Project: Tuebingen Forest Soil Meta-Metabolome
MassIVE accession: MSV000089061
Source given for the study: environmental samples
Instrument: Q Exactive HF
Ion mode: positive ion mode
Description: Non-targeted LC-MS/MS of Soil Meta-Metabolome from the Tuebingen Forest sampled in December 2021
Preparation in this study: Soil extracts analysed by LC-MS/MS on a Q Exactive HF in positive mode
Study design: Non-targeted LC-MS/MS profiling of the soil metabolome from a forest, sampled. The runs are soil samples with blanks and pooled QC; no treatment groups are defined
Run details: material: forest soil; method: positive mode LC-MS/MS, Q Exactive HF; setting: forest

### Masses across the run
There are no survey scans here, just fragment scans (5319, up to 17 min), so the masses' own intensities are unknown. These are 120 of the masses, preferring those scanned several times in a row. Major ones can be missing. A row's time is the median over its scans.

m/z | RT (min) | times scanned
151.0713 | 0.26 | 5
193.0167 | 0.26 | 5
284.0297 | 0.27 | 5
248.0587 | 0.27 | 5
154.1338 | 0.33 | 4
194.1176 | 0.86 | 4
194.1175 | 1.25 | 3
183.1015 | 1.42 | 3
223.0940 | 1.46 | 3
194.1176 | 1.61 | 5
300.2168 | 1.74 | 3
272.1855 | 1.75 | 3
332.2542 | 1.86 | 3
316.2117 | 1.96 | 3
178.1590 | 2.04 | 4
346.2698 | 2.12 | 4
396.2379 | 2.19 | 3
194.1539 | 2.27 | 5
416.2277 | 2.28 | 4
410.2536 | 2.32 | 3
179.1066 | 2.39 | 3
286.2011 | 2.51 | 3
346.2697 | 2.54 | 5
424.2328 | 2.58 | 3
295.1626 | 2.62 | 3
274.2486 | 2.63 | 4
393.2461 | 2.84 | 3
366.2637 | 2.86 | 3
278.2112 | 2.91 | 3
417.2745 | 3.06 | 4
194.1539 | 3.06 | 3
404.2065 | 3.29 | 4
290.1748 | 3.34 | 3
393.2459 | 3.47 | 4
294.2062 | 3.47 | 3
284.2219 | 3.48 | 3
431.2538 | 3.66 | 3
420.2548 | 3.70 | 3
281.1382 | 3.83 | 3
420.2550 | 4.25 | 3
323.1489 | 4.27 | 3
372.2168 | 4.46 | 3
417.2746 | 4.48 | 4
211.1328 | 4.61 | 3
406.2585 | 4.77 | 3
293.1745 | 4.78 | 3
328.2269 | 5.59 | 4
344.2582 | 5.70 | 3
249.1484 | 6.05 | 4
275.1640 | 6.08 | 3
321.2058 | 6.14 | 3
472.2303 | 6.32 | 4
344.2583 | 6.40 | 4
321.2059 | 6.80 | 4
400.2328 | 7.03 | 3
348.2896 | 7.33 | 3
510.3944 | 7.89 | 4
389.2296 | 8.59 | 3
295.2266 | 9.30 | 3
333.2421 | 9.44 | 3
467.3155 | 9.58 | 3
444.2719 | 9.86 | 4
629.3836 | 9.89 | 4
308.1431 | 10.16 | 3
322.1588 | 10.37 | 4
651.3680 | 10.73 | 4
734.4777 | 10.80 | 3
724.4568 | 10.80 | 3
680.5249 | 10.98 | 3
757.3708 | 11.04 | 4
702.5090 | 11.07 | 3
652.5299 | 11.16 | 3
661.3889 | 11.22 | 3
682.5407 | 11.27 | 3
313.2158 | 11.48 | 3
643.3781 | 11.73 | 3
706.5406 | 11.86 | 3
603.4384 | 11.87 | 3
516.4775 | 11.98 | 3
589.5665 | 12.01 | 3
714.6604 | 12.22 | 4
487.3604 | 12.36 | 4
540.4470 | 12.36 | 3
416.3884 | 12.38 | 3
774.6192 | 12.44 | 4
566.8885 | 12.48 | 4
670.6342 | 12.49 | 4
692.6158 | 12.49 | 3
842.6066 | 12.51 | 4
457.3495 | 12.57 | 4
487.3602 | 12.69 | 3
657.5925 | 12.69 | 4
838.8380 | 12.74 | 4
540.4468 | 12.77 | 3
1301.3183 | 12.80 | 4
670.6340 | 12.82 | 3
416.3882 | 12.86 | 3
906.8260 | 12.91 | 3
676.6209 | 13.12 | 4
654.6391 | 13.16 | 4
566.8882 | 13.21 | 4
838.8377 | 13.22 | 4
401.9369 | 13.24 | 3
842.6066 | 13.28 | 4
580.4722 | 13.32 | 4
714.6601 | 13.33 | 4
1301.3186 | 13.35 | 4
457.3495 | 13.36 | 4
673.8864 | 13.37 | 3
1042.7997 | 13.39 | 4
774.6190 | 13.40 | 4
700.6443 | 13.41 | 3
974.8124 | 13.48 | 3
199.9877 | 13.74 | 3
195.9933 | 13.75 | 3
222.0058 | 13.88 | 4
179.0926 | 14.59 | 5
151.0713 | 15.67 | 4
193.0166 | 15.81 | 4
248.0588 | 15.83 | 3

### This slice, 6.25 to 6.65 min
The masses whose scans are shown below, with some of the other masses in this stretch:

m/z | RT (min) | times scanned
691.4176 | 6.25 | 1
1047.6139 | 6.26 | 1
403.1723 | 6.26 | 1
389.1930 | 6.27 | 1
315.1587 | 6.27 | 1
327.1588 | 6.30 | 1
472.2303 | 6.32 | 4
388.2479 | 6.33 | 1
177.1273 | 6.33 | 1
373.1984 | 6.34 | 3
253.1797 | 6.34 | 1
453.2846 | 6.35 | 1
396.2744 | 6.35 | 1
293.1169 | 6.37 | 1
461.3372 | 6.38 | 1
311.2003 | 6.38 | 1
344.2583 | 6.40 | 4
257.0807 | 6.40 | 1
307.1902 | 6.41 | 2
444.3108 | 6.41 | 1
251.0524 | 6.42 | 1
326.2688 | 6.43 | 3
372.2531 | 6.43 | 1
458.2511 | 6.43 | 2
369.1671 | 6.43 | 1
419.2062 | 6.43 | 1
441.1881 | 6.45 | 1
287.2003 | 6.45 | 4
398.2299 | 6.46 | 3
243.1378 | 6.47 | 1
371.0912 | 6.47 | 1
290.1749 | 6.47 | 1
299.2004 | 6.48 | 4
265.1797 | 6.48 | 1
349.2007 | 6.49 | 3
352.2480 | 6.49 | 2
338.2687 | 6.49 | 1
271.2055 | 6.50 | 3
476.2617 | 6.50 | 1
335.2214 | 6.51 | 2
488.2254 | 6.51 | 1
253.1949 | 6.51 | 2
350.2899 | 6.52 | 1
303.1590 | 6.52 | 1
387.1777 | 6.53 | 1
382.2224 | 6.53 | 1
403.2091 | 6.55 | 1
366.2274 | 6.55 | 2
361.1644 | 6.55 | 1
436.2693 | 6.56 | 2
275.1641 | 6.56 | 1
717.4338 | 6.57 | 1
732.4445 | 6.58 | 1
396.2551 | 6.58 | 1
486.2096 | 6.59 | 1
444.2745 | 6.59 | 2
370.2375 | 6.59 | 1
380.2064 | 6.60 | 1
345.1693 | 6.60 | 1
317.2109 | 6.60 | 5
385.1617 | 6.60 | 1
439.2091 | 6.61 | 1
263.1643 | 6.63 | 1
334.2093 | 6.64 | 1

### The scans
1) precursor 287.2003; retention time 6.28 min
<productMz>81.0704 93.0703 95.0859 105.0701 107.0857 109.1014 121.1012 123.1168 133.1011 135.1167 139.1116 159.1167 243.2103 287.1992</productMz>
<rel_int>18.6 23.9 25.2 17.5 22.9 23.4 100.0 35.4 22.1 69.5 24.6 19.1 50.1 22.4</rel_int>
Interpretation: Ion formula C19H27O2+; adduct and structure open. Estimated probability 1.00.
Peak formulas, by exact mass: 287.1992 C19H27O2+ precursor; 243.2103 C18H27+ (loss of CO2); 139.1116 C9H15O+; 109.1014 C8H13+; 107.0857 C8H11+; 105.0701 C8H9+; 95.0859 C7H11+; 93.0703 C7H9+; 81.0704 C6H9+

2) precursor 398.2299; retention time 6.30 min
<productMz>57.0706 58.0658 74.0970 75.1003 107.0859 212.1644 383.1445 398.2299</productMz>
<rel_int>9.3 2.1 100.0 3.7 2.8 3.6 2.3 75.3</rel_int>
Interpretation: Ion C22H33NNaO4+, likely [M+Na]+ of C22H33NO4; structure open. Estimated probability 0.85.
Peak formulas, by exact mass: 398.2299 C22H33NNaO4+ precursor; 74.0970 C4H12N+; 57.0706 C4H9+
Ranked candidates for C22H33NO4 [M+Na]+: 5% CC1(C(=O)O)CCCC2(C)C1CCC1(C)C3=C(CCC12)CN(CCO)C3=O (in silico); 5% C=C1C2CCC3(C(O)CC4C5(C)CCCC4(C4OCCN4C5O)C3C2)C1O; 90% not listed

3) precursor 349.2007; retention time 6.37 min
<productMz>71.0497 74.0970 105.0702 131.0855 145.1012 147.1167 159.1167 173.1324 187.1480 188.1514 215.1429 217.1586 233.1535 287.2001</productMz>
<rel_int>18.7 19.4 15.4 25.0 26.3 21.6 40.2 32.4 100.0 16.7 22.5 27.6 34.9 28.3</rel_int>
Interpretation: Ion formula C20H29O5+; adduct and structure open. Estimated probability 1.00.
Peak formulas, by exact mass: 287.2001 C19H27O2+ (loss of CH2O3); 233.1535 C15H21O2+; 217.1586 C15H21O+; 215.1429 C15H19O+; 187.1480 C14H19+; 105.0702 C8H9+; 71.0497 C4H7O+

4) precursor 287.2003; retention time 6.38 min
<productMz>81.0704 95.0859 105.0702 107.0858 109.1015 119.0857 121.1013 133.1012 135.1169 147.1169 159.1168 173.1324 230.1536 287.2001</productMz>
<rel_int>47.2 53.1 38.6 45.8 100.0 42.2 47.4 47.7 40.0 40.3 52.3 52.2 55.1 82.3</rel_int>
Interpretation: Ion formula C19H27O2+; adduct and structure open. Estimated probability 1.00.
Peak formulas, by exact mass: 287.2001 C19H27O2+ precursor; 119.0857 C9H11+; 109.1015 C8H13+; 107.0858 C8H11+; 105.0702 C8H9+; 95.0859 C7H11+; 81.0704 C6H9+

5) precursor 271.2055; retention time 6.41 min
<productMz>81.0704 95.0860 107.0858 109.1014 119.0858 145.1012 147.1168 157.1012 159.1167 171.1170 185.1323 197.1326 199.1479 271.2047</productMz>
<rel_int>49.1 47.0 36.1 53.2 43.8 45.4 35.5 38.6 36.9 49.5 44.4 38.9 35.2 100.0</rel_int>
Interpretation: Ion formula C19H27O+; adduct and structure open. Estimated probability 1.00.
Peak formulas, by exact mass: 271.2047 C19H27O+ precursor; 199.1479 C15H19+ (loss of C4H8O); 197.1326 C15H17+ (loss of C4H10O); 185.1323 C14H17+ (loss of C5H10O); 171.1170 C13H15+; 157.1012 C12H13+; 119.0858 C9H11+; 109.1014 C8H13+; 107.0858 C8H11+; 95.0860 C7H11+; 81.0704 C6H9+

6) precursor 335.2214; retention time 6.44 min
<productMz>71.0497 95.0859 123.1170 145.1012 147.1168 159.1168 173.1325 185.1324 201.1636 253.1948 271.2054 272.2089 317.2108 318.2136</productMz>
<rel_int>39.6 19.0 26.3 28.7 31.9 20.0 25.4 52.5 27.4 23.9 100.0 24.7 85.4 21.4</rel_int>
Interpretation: Ion C20H31O4+, likely [M+H]+ of C20H30O4; structure open. Estimated probability 0.94. Likely class: Prenol lipids.
Peak formulas, by exact mass: 317.2108 C20H29O3+ (loss of H2O); 271.2054 C19H27O+ (loss of CH2O2 + H2O); 253.1948 C19H25+; 201.1636 C15H21+; 185.1324 C14H17+; 95.0859 C7H11+; 71.0497 C4H7O+
Ranked candidates for C20H30O4 [M+H]+: 9% C=CC1(C)CC(O)C2(CCC3C(C)(C(=O)O)CCCC3(C)C2=O)C1; 7% 8alpha-8-Hydroxy-12-oxo-13-abieten-18-oic acid, CC(C)C1=CC2(O)CCC3C(C)(C(=O)O)CCCC3(C)C2CC1=O; 84% not listed

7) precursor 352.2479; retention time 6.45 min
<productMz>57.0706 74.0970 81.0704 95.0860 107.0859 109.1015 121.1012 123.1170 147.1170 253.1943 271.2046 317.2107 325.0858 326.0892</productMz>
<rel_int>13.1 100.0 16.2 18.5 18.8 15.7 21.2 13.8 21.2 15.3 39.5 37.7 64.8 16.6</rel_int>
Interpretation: Ion formula C20H34NO4+; adduct and structure open. Estimated probability 0.99.
Peak formulas, by exact mass: 317.2107 C20H29O3+ (loss of H2O + NH3); 109.1015 C8H13+; 107.0859 C8H11+; 95.0860 C7H11+; 81.0704 C6H9+; 57.0706 C4H9+

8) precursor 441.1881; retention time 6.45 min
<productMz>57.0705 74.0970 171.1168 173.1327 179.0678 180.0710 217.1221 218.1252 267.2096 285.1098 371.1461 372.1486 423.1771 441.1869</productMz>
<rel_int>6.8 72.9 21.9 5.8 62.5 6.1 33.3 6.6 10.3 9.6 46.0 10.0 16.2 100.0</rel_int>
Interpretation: Tentative composition C23H30NaO7+. Estimated probability 0.60.
Peak formulas, by exact mass: 441.1869 C23H30NaO7+ precursor; 371.1461 C19H24NaO6+ (loss of C4H6O); 285.1098 C15H18NaO4+; 217.1221 C14H17O2+; 179.0678 C8H12NaO3+; 171.1168 C13H15+; 57.0705 C4H9+

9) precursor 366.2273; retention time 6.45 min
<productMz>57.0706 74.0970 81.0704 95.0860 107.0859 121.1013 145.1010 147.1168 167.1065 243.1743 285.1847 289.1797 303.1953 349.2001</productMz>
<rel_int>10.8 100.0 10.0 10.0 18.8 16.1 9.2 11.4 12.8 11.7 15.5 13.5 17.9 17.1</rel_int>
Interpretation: Ion formula C20H32NO5+; adduct and structure open. Estimated probability 1.00.
Peak formulas, by exact mass: 303.1953 C19H27O3+ (loss of CH5NO2); 289.1797 C18H25O3+ (loss of C2H7NO2); 285.1847 C19H25O2+; 243.1743 C17H23O+; 167.1065 C10H15O2+; 107.0859 C8H11+; 95.0860 C7H11+; 81.0704 C6H9+; 57.0706 C4H9+

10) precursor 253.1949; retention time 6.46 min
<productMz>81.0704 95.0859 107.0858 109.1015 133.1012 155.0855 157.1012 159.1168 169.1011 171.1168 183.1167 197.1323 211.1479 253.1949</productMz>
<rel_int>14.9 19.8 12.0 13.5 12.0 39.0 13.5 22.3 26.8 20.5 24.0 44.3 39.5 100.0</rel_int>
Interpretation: Ion formula C19H25+; adduct and structure open. Estimated probability 1.00.
Peak formulas, by exact mass: 253.1949 C19H25+ precursor; 211.1479 C16H19+ (loss of C3H6); 197.1323 C15H17+ (loss of C4H8); 183.1167 C14H15+ (loss of C5H10); 171.1168 C13H15+ (loss of C6H10); 169.1011 C13H13+ (loss of C6H12); 157.1012 C12H13+ (loss of C7H12); 155.0855 C12H11+ (loss of C7H14); 109.1015 C8H13+; 107.0858 C8H11+; 95.0859 C7H11+; 81.0704 C6H9+

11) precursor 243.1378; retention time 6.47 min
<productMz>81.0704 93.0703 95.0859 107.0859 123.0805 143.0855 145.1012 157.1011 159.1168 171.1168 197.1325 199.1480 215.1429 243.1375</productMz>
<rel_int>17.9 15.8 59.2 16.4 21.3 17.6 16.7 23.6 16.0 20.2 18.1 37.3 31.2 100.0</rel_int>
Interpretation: Ion formula C16H19O2+; adduct and structure open. Estimated probability 0.99.
Peak formulas, by exact mass: 243.1375 C16H19O2+ precursor; 215.1429 C15H19O+ (loss of CO); 199.1480 C15H19+ (loss of CO2); 197.1325 C15H17+ (loss of CH2O2); 171.1168 C13H15+ (loss of C3H4O2); 157.1011 C12H13+ (loss of C4H6O2); 143.0855 C11H11+; 123.0805 C8H11O+; 107.0859 C8H11+; 95.0859 C7H11+; 93.0703 C7H9+; 81.0704 C6H9+

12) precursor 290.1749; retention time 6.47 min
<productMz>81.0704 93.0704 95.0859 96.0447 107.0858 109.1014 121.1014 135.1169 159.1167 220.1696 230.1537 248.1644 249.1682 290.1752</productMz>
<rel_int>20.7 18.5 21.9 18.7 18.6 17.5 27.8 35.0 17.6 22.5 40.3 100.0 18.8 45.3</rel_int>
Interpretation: Tentative composition C17H24NO3+. Estimated probability 0.75.
Peak formulas, by exact mass: 290.1752 C17H24NO3+ precursor; 248.1644 C15H22NO2+ (loss of C2H2O); 230.1537 C15H20NO+ (loss of C2H4O2); 220.1696 C14H22NO+ (loss of C3H2O2); 109.1014 C8H13+; 107.0858 C8H11+; 96.0447 C5H6NO+; 95.0859 C7H11+; 93.0704 C7H9+; 81.0704 C6H9+

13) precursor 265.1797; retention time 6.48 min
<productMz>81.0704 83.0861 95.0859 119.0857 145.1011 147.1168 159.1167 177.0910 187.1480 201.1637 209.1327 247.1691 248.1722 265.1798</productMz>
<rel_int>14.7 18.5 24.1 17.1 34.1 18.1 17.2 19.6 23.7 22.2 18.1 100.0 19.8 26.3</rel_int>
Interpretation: Ion formula C16H25O3+; adduct and structure open. Estimated probability 1.00.
Peak formulas, by exact mass: 265.1798 C16H25O3+ precursor; 247.1691 C16H23O2+ (loss of H2O); 201.1637 C15H21+ (loss of CH2O2 + H2O); 187.1480 C14H19+ (loss of C2H6O3); 177.0910 C11H13O2+ (loss of C5H12O); 119.0857 C9H11+; 95.0859 C7H11+; 83.0861 C6H11+; 81.0704 C6H9+

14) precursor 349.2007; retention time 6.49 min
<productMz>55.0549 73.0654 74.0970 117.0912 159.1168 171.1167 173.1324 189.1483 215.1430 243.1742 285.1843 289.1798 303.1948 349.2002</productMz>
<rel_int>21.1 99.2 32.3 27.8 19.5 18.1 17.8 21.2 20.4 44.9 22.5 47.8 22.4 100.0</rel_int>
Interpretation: Ion C20H29O5+, likely [M+H]+ of C20H28O5; structure open. Estimated probability 0.92.
Peak formulas, by exact mass: 349.2002 C20H29O5+ precursor; 289.1798 C18H25O3+ (loss of C2H4O2); 243.1742 C17H23O+; 215.1430 C15H19O+; 189.1483 C10H21O3+; 171.1167 C13H15+; 117.0912 C6H13O2+; 73.0654 C4H9O+; 55.0549 C4H7+
Ranked candidates for C20H28O5 [M+H]+: 7% C=CC1(C)CC2OC(=O)CC3(C)C2C(C)(CC2OC(=O)C(C)(C)C23)O1; 4% Tricholomalide A, C=C1COC2C3C(=O)CC(C(C)C)C3(C)CC3OC(=O)CC3(C)C12O; 89% not listed

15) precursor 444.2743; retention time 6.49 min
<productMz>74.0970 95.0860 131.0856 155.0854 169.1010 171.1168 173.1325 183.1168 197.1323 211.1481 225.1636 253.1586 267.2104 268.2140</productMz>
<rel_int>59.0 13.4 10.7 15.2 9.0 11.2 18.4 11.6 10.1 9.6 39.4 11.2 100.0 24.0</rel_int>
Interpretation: Tentative composition C26H38NO5+. Estimated probability 0.79.
Peak formulas, by exact mass: 267.2104 C20H27+; 253.1586 C18H21O+; 225.1636 C17H21+; 211.1481 C16H19+; 197.1323 C15H17+; 183.1168 C14H15+; 171.1168 C13H15+; 169.1010 C13H13+; 155.0854 C12H11+; 95.0860 C7H11+; 74.0970 C4H12N+

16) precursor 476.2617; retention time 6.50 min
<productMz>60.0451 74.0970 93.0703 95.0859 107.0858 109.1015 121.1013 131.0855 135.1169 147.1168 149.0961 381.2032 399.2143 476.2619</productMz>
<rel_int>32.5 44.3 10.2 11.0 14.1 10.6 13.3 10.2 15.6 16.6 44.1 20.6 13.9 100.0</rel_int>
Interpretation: Fragments with one fitting formula: 109.1015 C8H13+, 107.0858 C8H11+, 95.0859 C7H11+, 93.0703 C7H9+.

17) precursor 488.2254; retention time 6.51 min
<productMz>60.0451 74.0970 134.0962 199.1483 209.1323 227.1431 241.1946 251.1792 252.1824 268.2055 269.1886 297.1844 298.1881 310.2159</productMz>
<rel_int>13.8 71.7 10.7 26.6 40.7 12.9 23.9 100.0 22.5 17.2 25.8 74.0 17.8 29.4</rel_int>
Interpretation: Fragments with one fitting formula: 134.0962 C9H12N+, 74.0970 C4H12N+.

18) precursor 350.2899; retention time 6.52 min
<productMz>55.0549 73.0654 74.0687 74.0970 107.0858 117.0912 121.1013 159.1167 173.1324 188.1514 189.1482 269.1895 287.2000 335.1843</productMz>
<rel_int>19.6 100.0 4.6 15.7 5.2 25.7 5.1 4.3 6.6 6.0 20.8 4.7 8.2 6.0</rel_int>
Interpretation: Tentative composition C18H40NO5+. Estimated probability 0.58.
Peak formulas, by exact mass: 189.1482 C10H21O3+; 117.0912 C6H13O2+; 107.0858 C8H11+; 74.0970 C4H12N+; 73.0654 C4H9O+; 55.0549 C4H7+

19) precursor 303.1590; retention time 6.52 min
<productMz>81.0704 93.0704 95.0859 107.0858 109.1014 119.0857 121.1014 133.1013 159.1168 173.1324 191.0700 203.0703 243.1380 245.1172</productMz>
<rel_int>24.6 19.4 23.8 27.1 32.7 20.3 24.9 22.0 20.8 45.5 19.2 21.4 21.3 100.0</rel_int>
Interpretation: Ion formula C18H23O4+; adduct and structure open. Estimated probability 0.97.
Peak formulas, by exact mass: 245.1172 C15H17O3+ (loss of C3H6O); 243.1380 C16H19O2+ (loss of C2H4O2); 203.0703 C12H11O3+; 191.0700 C11H11O3+; 119.0857 C9H11+; 109.1014 C8H13+; 107.0858 C8H11+; 95.0859 C7H11+; 93.0704 C7H9+; 81.0704 C6H9+

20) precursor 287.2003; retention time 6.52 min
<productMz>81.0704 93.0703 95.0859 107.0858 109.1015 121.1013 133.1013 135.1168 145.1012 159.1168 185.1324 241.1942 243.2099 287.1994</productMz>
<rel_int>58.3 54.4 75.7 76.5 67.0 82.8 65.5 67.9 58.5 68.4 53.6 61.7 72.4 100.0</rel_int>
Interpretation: Ion formula C19H27O2+; adduct and structure open. Estimated probability 1.00.
Peak formulas, by exact mass: 287.1994 C19H27O2+ precursor; 185.1324 C14H17+; 109.1015 C8H13+; 107.0858 C8H11+; 95.0859 C7H11+; 93.0703 C7H9+; 81.0704 C6H9+

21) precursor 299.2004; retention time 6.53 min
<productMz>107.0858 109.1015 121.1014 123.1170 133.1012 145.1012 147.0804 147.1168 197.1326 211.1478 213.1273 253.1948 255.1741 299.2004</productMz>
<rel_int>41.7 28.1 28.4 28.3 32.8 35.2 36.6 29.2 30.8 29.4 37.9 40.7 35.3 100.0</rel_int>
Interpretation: Ion formula C20H27O2+; adduct and structure open. Estimated probability 1.00.
Peak formulas, by exact mass: 299.2004 C20H27O2+ precursor; 255.1741 C18H23O+ (loss of C2H4O); 253.1948 C19H25+ (loss of CH2O2); 213.1273 C15H17O+ (loss of C5H10O); 211.1478 C16H19+ (loss of C4H8O2); 197.1326 C15H17+; 147.0804 C10H11O+; 109.1015 C8H13+; 107.0858 C8H11+

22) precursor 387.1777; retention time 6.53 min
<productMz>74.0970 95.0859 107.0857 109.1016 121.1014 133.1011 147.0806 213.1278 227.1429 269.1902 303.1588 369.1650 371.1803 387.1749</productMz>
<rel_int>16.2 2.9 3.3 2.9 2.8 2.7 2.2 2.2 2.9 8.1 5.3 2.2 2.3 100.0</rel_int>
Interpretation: Fragments with one fitting formula: 109.1016 C8H13+, 107.0857 C8H11+, 95.0859 C7H11+.

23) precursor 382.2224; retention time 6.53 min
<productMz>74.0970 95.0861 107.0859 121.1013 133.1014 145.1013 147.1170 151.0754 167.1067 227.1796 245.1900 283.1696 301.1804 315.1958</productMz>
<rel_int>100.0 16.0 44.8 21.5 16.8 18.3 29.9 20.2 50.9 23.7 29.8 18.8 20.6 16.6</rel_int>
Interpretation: Ion formula C20H32NO6+; adduct and structure open. Estimated probability 0.97.
Peak formulas, by exact mass: 301.1804 C19H25O3+; 283.1696 C19H23O2+; 245.1900 C17H25O+; 227.1796 C17H23+; 167.1067 C10H15O2+; 151.0754 C9H11O2+; 107.0859 C8H11+; 95.0861 C7H11+

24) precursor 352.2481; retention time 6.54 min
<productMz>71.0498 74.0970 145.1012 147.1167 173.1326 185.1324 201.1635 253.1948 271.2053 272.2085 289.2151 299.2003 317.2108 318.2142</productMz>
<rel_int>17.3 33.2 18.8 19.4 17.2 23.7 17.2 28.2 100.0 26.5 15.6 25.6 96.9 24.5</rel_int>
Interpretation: Ion formula C20H34NO4+; adduct and structure open. Estimated probability 1.00.
Peak formulas, by exact mass: 317.2108 C20H29O3+ (loss of H2O + NH3); 299.2003 C20H27O2+ (loss of 2 H2O + NH3); 271.2053 C19H27O+; 253.1948 C19H25+; 201.1635 C15H21+; 185.1324 C14H17+; 71.0498 C4H7O+

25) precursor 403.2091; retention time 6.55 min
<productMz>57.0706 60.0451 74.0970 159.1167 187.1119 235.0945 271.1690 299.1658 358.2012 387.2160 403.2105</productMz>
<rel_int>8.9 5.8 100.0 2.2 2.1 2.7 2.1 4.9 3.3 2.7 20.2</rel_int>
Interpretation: Ion C21H32NaO6+, likely [M+Na]+ of C21H32O6; structure open. Some main peaks are unassigned, so the spectrum may be mixed.

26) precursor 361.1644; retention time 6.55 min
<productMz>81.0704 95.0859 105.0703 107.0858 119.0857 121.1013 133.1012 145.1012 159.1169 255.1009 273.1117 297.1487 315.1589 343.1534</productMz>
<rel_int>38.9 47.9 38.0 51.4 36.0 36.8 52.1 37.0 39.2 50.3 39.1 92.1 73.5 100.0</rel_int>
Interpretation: Ion C20H25O6+, likely [M+H]+ of C20H24O6; structure open. Estimated probability 0.90.
Peak formulas, by exact mass: 315.1589 C19H23O4+ (loss of CH2O2); 297.1487 C19H21O3+ (loss of CH2O2 + H2O); 273.1117 C16H17O4+ (loss of C4H8O2); 119.0857 C9H11+; 107.0858 C8H11+; 105.0703 C8H9+; 95.0859 C7H11+; 81.0704 C6H9+

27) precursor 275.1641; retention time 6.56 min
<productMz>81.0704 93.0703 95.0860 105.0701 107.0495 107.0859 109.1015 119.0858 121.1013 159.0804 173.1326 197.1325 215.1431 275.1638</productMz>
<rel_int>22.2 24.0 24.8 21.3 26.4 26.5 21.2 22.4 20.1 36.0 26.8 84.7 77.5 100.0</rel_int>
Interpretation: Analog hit: 7-hydroxy-1,4a-dimethyl-9-oxo-7-propan-2-yl-2,3,4,4b,5,6,10,10a-octahydrophenanthrene-1-carboxylic acid | CC(C)C1(O)C=C2C(=O)CC3C(C)(C(=O)O)CCCC3(C)C2CC1 | [M+H-H2O]+ | delta -42.0470 | -C3H6. Ion formula C17H23O3+. The scaffold is a hypothesis.
Peak formulas, by exact mass: 275.1638 C17H23O3+ precursor; 215.1431 C15H19O+ (loss of C2H4O2); 197.1325 C15H17+ (loss of C2H6O3); 159.0804 C11H11O+; 119.0858 C9H11+; 109.1015 C8H13+; 107.0859 C8H11+; 107.0495 C7H7O+; 105.0701 C8H9+; 95.0860 C7H11+; 93.0703 C7H9+; 81.0704 C6H9+

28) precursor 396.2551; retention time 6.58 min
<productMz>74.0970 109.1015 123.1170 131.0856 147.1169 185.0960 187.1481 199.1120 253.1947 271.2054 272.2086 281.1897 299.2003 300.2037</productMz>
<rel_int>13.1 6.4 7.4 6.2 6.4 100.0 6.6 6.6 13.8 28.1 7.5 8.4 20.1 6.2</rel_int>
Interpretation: Fragments with one fitting formula: 109.1015 C8H13+.

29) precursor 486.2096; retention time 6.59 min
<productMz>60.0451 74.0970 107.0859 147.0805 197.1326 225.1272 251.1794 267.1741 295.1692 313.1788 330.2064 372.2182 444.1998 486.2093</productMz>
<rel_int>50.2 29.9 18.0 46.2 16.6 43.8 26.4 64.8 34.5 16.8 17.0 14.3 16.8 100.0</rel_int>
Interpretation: Neutral losses: C2H2O to 444.1998. Fragments with one fitting formula: 107.0859 C8H11+.

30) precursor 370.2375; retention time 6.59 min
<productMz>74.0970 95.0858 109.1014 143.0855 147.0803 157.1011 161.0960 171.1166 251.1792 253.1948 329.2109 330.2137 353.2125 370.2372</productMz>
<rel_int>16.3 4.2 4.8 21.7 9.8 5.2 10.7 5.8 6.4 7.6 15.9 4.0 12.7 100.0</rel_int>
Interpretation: Tentative composition C23H32NO3+. Estimated probability 0.83.
Peak formulas, by exact mass: 370.2372 C23H32NO3+ precursor; 353.2125 C23H29O3+ (loss of NH3); 329.2109 C21H29O3+ (loss of C2H3N); 253.1948 C19H25+; 251.1792 C19H23+; 171.1166 C13H15+; 161.0960 C11H13O+; 157.1011 C12H13+; 147.0803 C10H11O+; 143.0855 C11H11+; 109.1014 C8H13+; 95.0858 C7H11+; 74.0970 C4H12N+

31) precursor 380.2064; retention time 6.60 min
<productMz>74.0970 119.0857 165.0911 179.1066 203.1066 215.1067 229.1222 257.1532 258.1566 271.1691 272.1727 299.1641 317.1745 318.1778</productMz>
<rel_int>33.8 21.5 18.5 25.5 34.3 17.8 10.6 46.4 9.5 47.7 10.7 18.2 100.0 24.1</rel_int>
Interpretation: Ion formula C20H30NO6+; adduct and structure open. Estimated probability 1.00.
Peak formulas, by exact mass: 317.1745 C19H25O4+ (loss of CH5NO2); 299.1641 C19H23O3+; 271.1691 C18H23O2+; 257.1532 C17H21O2+; 229.1222 C15H17O2+; 215.1067 C14H15O2+; 203.1066 C13H15O2+; 179.1066 C11H15O2+; 165.0911 C10H13O2+; 119.0857 C9H11+

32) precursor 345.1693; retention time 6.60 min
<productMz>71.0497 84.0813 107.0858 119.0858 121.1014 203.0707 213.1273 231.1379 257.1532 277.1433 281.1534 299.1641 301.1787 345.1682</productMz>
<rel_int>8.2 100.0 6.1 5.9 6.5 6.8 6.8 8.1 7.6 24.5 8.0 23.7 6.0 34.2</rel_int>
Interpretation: Neutral losses: CH2O2 to 299.1641. Fragments with one fitting formula: 119.0858 C9H11+, 107.0858 C8H11+, 84.0813 C5H10N+. Often a marker: 84.0813 (lysine or pipecolate immonium); isomers are possible.

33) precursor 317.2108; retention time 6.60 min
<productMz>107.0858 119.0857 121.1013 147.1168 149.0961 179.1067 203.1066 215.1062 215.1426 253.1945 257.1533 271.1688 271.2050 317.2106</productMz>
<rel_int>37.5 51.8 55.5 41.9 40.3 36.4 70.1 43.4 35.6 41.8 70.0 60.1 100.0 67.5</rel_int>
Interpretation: Ion C20H29O3+, likely [M+H]+ of C20H28O3; structure open. Estimated probability 0.84.
Peak formulas, by exact mass: 317.2106 C20H29O3+ precursor; 271.1688 C18H23O2+ (loss of C2H6O); 257.1533 C17H21O2+ (loss of C3H8O); 253.1945 C19H25+ (loss of CH2O2 + H2O); 215.1426 C15H19O+; 215.1062 C14H15O2+; 203.1066 C13H15O2+; 179.1067 C11H15O2+; 119.0857 C9H11+; 107.0858 C8H11+
Ranked candidates for C20H28O3 [M+H]+: 7% 12-hydroxy-kaura-9(11),16-dien-18-oic acid, C=C1CC23CCC4C(C)(C(=O)O)CCCC4(C)C2=CC(O)C1C3; 4% CC(C)c1ccc2c(c1)C(O)CC1C(C)(C(=O)O)CCCC21C; 89% not listed

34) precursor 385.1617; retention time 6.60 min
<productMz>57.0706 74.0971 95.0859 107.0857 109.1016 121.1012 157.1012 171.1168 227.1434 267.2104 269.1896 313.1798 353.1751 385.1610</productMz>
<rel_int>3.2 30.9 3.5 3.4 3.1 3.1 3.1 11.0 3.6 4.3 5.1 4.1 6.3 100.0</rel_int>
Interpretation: Ion formula C20H26NaO6+; adduct and structure open. Another ion of the same compound would help confirm this.

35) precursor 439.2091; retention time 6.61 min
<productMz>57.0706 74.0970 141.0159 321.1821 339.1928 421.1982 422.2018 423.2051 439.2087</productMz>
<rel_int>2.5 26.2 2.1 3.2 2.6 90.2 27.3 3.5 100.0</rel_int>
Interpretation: Ion C24H32NaO6+, likely [M+Na]+ of C24H32O6; structure open. Estimated probability 0.98. Likely class: Prenol lipids.
Peak formulas, by exact mass: 439.2087 C24H32NaO6+ precursor; 421.1982 C24H30NaO5+ (loss of H2O)

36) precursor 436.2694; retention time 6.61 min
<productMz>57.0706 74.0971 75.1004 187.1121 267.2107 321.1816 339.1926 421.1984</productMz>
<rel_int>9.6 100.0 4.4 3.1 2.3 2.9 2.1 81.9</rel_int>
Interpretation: Ion formula C24H38NO6+; adduct and structure open. Estimated probability 0.96. Likely class: Prenol lipids. This scan alone may not settle the call.
Peak formulas, by exact mass: 57.0706 C4H9+

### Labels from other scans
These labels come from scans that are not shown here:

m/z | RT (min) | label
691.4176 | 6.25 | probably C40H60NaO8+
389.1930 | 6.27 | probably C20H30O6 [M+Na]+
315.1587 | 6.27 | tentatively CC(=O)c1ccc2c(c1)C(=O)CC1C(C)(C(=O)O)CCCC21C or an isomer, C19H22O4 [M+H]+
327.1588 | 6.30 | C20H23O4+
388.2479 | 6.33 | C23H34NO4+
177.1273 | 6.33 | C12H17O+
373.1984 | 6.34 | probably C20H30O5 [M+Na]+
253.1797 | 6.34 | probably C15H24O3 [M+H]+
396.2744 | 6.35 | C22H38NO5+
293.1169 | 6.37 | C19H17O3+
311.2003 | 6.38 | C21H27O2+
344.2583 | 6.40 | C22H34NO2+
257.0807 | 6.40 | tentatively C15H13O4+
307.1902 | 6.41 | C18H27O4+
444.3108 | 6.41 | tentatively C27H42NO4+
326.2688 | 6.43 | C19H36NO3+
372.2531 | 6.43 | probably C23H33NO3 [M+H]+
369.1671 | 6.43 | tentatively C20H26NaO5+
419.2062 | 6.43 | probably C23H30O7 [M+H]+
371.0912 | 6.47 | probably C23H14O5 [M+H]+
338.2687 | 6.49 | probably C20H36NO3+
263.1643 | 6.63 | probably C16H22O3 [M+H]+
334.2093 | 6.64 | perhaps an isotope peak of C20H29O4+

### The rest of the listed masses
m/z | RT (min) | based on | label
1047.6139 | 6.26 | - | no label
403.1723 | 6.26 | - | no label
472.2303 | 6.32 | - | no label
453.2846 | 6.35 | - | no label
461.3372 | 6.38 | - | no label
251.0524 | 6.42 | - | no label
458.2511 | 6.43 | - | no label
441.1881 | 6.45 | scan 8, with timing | probably [M+Na]+ of the molecule that gives 419.2062 (C23H30O7)
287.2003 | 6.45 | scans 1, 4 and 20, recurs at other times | C19H27O2+ (perhaps background, or a peak's tail)
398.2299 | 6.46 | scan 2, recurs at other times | probably C22H33NO4 [M+Na]+ (perhaps background, or a peak's tail)
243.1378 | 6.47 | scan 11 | C16H19O2+
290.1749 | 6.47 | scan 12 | tentatively C17H24NO3+
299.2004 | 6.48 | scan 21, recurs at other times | C20H27O2+ (perhaps background, or a peak's tail)
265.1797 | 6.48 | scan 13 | C16H25O3+
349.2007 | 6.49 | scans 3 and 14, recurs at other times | probably C20H28O5 [M+H]+ (perhaps background, or a peak's tail)
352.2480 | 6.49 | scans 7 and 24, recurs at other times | C20H34NO4+ (perhaps background, or a peak's tail)
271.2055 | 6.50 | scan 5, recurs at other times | C19H27O+ (perhaps background, or a peak's tail)
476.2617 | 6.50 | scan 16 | no label
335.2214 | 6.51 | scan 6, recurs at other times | probably C20H30O4 [M+H]+ (perhaps background, or a peak's tail)
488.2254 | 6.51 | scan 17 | no label
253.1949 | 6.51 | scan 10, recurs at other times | C19H25+ (perhaps background, or a peak's tail)
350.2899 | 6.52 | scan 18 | tentatively C18H40NO5+
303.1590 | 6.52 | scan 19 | C18H23O4+
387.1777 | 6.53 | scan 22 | no label
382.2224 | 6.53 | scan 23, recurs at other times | C20H32NO6+ (perhaps background, or a peak's tail)
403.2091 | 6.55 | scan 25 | probably C21H32O6 [M+Na]+ (the spectrum may be mixed)
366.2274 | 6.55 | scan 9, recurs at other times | C20H32NO5+ (perhaps background, or a peak's tail)
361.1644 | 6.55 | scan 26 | probably C20H24O6 [M+H]+
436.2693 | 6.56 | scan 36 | probably C24H38NO6+
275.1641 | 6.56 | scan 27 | C17H23O3+
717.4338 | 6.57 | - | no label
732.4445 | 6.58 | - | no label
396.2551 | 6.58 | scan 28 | no label
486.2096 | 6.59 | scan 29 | no label
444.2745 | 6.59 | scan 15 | tentatively C26H38NO5+
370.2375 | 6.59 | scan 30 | tentatively C23H32NO3+
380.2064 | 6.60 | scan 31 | C20H30NO6+
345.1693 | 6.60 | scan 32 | no label
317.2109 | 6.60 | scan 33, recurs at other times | probably C20H28O3 [M+H]+ (perhaps background, or a peak's tail)
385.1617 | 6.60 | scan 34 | probably C20H26NaO6+
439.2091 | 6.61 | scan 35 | probably C24H32O6 [M+Na]+

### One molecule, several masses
- At 6.43 min, 2 masses probably come from one molecule, C23H30O7: 419.2062 [M+H]+ and 441.1881 [M+Na]+.